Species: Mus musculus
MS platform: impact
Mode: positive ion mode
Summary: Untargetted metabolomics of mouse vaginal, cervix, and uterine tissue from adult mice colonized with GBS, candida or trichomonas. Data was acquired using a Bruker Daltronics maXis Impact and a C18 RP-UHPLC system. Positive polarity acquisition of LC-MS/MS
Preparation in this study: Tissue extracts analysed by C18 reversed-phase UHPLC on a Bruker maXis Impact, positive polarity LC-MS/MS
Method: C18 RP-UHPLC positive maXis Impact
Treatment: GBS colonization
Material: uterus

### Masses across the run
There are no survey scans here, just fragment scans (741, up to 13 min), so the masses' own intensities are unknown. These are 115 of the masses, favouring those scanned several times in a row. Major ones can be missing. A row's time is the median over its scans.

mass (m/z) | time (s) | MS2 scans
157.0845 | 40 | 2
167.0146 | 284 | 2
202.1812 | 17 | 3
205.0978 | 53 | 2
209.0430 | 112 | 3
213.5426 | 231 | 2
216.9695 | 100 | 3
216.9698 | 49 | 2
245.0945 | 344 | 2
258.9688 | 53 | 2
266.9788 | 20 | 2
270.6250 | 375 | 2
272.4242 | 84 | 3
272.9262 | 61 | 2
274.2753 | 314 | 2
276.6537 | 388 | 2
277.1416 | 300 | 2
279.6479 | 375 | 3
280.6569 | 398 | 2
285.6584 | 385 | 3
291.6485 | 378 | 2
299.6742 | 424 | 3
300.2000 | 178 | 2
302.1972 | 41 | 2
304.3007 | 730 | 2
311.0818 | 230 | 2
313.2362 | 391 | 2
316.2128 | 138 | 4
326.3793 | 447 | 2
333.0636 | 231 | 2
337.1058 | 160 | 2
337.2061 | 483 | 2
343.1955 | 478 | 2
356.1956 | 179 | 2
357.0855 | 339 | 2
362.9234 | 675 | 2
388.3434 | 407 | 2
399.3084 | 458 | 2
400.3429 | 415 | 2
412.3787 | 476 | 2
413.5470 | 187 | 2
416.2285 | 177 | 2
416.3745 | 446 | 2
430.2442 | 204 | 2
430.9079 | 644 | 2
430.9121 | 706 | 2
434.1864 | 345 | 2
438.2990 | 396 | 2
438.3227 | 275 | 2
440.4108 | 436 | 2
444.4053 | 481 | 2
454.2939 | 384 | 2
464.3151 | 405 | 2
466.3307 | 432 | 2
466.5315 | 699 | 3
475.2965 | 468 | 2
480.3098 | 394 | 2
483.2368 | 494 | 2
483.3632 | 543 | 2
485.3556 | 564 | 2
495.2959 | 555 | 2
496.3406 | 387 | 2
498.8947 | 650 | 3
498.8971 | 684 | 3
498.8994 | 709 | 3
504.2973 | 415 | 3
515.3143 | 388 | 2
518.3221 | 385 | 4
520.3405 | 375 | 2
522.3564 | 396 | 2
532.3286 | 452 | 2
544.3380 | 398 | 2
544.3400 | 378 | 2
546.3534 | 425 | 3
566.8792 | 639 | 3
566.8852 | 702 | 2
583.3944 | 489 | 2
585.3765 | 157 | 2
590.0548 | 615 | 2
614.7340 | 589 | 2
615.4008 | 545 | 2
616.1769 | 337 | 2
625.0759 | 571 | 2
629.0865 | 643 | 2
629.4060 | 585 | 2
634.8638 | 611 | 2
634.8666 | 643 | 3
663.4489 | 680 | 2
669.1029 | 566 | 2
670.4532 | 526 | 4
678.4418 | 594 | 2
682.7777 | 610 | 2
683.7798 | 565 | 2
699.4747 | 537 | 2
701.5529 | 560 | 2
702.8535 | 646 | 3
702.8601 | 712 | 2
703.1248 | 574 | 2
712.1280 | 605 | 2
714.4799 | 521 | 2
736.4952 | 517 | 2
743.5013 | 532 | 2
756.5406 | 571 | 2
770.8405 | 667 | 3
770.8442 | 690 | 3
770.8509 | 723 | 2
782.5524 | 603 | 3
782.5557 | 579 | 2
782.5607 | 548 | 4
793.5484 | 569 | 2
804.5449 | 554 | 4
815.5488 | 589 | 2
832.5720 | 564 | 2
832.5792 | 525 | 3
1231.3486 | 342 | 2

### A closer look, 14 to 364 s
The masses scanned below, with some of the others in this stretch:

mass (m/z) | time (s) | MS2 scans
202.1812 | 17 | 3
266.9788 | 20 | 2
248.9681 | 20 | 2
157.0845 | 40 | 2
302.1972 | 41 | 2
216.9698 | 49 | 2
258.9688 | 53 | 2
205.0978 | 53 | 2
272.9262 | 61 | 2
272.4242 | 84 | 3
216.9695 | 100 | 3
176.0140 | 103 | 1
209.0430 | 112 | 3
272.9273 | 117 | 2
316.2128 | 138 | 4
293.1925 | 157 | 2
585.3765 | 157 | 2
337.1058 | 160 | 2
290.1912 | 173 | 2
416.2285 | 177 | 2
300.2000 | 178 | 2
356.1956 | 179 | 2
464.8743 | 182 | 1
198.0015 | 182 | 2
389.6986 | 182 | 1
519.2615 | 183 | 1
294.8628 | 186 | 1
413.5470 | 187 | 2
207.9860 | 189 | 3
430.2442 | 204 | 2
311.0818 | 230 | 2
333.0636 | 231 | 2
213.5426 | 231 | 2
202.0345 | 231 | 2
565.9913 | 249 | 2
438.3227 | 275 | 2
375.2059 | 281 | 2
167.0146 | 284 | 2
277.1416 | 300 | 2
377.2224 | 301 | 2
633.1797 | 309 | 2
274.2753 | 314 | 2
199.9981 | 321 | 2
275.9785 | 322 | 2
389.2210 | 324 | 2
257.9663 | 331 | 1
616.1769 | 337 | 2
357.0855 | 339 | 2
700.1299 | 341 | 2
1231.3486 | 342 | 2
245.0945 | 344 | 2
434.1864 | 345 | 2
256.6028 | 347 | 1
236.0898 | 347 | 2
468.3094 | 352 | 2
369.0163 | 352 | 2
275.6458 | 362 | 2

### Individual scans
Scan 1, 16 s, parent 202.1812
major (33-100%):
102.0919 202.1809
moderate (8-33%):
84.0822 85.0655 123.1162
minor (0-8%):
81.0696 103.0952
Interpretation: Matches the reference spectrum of 4-Hydroxy-1-(2-hydroxyethyl)-2,2,6,6-tetramethylpiperidine. Formula C11H23NO2, ion [M+H]+, structure CC1(C)CC(O)CC(C)(C)N1CCO.
Peaks: 81.0696 C6H9+; 85.0655 C5H9O+; 102.0919 C5H12NO+; 202.1809 C11H24NO2+ (precursor)

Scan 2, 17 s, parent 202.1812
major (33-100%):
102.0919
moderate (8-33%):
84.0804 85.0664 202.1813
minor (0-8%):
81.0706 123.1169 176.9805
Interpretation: Neutral formula C11H23NO2 ([M+H]+); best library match 4-Hydroxy-1-(2-hydroxyethyl)-2,2,6,6-tetramethylpiperidine, SMILES CC1(C)CC(O)CC(C)(C)N1CCO. A positional isomer or stereoisomer could give the same spectrum.
Peaks: 81.0706 C6H9+; 84.0804 C5H10N+ tetrahydropyridinium (piperidine type); 102.0919 C5H12NO+; 123.1169 C9H15+; 202.1813 C11H24NO2+ (precursor)

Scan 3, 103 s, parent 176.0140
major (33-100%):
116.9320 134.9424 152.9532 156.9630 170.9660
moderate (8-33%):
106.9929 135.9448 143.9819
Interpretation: Likely inorganic or metal-containing ion.

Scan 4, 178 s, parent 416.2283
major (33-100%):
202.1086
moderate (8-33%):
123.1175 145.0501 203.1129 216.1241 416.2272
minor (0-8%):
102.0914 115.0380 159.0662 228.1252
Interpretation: Likely formula C20H33NO8 ([M+H]+, ion C20H34NO8+).
Ranked candidates for C20H33NO8 [M+H]+: COC(=O)CCC(=O)OC1CC(C)(C)N(CCOC(=O)CCC(=O)O)C(C)(C)C1 (in silico): 0.21; not listed: 0.79
Peaks: 102.0914 C5H12NO+; 123.1175 C9H15+; 145.0501 C6H9O4+; 159.0662 C7H11O4+; 202.1086 C9H16NO4+; 216.1241 C10H18NO4+; 416.2272 C20H34NO8+ (precursor)

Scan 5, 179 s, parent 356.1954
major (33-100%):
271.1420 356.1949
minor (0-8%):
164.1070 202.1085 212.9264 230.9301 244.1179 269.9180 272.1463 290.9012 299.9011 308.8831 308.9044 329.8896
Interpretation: Likely formula C18H27N3O3 ([M+Na]+, ion C18H27N3NaO3+). Another ion of the same compound would help confirm this.
Peaks: 164.1070 C10H14NO+; 271.1420 C14H20N2NaO2+ (C4H7NO lost); 356.1949 C18H27N3NaO3+ (precursor)

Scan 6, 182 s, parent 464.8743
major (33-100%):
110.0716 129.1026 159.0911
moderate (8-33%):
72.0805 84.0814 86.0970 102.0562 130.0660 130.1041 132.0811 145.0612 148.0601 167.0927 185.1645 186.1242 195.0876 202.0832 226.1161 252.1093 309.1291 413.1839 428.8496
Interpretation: No confident match or formula.

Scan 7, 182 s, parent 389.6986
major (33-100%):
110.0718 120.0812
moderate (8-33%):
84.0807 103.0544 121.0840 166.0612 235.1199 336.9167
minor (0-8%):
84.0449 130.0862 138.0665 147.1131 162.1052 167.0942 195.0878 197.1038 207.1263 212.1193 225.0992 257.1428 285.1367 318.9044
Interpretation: No annotation.

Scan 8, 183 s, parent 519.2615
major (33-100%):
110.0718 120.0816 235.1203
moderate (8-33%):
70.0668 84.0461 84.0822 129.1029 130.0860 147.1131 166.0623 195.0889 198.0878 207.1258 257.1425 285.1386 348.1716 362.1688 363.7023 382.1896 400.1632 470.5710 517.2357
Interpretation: No annotation.

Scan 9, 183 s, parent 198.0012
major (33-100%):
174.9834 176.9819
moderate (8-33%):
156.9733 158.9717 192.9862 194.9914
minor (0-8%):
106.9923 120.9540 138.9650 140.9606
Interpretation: Likely inorganic or metal-containing ion.

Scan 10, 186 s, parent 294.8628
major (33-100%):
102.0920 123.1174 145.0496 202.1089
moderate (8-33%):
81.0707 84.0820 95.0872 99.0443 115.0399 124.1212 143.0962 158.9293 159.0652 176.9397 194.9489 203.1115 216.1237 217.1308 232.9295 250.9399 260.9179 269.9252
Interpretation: No annotation.

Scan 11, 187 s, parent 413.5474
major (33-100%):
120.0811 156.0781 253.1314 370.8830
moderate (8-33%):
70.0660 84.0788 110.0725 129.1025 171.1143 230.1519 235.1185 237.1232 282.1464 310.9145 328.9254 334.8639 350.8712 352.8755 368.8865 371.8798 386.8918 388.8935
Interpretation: Likely inorganic or metal-containing ion. A better scan would help confirm this.

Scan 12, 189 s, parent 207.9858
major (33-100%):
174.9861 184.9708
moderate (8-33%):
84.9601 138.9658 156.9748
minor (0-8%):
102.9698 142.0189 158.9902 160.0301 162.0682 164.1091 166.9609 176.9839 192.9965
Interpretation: Likely inorganic or metal-containing ion.

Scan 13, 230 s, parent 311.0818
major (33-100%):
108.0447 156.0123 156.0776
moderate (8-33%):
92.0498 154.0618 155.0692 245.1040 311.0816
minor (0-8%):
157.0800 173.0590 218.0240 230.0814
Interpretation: Composition C12H15N4O4S+; not identified further.
Peaks: 92.0498 C6H6N+; 108.0447 C6H6NO+; 154.0618 C6H8N3O2+; 156.0123 C6H6NO2S+; 156.0776 C6H10N3O2+; 218.0240 C6H8N3O4S+ (C6H7N lost); 245.1040 C12H13N4O2+ (H2O2S lost); 311.0816 C12H15N4O4S+ (precursor)

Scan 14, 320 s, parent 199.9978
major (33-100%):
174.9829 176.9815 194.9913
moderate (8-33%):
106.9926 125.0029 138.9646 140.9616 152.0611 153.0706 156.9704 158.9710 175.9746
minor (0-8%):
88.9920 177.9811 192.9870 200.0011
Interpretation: Likely inorganic or metal-containing ion.

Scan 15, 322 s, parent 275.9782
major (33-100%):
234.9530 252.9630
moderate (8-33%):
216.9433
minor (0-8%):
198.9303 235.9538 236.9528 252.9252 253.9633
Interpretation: Likely inorganic or metal-containing ion.

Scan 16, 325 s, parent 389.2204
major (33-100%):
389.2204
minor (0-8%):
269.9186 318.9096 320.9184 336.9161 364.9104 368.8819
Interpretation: Ion formula probably C23H30N2NaO2+. A better scan would help confirm this.

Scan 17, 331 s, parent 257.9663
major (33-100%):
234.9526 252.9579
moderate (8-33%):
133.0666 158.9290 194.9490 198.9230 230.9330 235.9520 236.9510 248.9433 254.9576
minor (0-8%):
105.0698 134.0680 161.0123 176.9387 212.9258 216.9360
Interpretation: Likely inorganic or metal-containing ion.

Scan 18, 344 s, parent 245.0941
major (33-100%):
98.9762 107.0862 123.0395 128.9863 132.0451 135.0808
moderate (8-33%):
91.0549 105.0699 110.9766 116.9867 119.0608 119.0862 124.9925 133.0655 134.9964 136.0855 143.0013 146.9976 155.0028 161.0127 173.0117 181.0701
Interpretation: Not annotated.

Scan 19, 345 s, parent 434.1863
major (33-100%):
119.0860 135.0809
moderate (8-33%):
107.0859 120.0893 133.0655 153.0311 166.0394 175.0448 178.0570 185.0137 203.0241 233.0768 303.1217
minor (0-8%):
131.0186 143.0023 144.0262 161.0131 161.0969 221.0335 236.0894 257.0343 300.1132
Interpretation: Unassigned.

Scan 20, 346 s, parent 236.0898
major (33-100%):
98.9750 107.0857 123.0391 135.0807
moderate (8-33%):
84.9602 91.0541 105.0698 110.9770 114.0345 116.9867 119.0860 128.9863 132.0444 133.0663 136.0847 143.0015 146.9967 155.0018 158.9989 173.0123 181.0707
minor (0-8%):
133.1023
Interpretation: No annotation.

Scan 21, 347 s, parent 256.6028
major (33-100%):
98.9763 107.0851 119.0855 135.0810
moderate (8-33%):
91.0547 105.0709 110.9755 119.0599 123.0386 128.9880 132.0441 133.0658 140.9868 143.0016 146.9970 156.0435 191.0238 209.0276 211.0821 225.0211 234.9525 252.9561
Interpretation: No confident match or formula.

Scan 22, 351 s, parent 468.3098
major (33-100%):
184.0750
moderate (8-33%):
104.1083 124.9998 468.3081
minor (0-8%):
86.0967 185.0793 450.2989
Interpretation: Level 3: LPC 14:0 | C22H46NO7P | [M+H]+.
Peaks: 86.0967 C5H12N+; 104.1083 C5H14NO+; 124.9998 C2H6O4P+; 184.0750 C5H15NO4P+; 450.2989 C22H45NO6P+ (H2O lost); 468.3081 C22H47NO7P+ (precursor)

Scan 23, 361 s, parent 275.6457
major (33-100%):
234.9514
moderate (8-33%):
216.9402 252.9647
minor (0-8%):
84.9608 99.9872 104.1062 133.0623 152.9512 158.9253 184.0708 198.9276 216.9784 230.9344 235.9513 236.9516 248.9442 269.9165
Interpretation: Likely inorganic or metal-containing ion.

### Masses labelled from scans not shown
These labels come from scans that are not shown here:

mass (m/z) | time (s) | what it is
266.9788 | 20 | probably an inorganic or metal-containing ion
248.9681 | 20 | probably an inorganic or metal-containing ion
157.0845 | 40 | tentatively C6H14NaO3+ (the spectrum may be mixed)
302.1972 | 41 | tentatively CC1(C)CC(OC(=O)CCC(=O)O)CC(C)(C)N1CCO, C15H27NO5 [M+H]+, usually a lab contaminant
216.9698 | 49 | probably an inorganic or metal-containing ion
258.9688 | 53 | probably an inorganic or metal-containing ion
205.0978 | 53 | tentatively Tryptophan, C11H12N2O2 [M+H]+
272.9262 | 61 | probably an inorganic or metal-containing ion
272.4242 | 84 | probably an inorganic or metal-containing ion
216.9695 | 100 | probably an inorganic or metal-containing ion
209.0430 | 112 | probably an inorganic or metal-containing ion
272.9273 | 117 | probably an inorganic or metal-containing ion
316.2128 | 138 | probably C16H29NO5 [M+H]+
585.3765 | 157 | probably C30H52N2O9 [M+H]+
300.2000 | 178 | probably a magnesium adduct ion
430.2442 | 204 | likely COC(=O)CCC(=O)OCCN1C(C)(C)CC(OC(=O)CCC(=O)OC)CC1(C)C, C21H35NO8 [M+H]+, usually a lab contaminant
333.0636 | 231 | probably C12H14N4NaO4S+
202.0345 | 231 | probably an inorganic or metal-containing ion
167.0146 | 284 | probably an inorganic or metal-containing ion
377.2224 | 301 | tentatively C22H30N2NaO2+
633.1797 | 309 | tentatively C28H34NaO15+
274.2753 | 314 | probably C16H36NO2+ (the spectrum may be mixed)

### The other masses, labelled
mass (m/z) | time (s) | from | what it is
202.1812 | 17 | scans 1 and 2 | putatively 4-Hydroxy-1-(2-hydroxyethyl)-2,2,6,6-tetramethylpiperidine, C11H23NO2 [M+H]+, usually a lab contaminant
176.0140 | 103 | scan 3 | probably an inorganic or metal-containing ion
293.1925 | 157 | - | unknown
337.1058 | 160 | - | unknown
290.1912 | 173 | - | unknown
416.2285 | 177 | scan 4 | probably C20H33NO8 [M+H]+
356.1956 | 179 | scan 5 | probably C18H27N3O3 [M+Na]+
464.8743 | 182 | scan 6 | unknown
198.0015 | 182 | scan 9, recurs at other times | probably an inorganic or metal-containing ion (perhaps background, or a peak's tail)
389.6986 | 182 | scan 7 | unknown
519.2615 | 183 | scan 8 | unknown
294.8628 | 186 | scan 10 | unknown
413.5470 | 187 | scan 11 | probably an inorganic or metal-containing ion
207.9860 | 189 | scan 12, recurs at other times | probably an inorganic or metal-containing ion (perhaps background, or a peak's tail)
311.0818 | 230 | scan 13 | C12H15N4O4S+
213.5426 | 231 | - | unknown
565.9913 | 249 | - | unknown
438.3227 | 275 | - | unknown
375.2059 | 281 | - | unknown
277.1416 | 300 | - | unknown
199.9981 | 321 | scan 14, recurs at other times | probably an inorganic or metal-containing ion (perhaps background, or a peak's tail)
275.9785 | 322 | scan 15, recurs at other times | probably an inorganic or metal-containing ion (perhaps background, or a peak's tail)
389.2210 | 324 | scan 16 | tentatively C23H30N2NaO2+
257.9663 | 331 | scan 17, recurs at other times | probably an inorganic or metal-containing ion (perhaps background, or a peak's tail)
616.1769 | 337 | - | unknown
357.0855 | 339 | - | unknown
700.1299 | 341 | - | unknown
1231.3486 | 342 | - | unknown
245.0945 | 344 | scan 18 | unknown
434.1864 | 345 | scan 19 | unknown
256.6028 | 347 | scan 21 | unknown
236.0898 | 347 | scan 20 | unknown
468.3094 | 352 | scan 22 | LPC 14:0, C22H46NO7P [M+H]+
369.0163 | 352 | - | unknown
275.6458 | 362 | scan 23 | probably an inorganic or metal-containing ion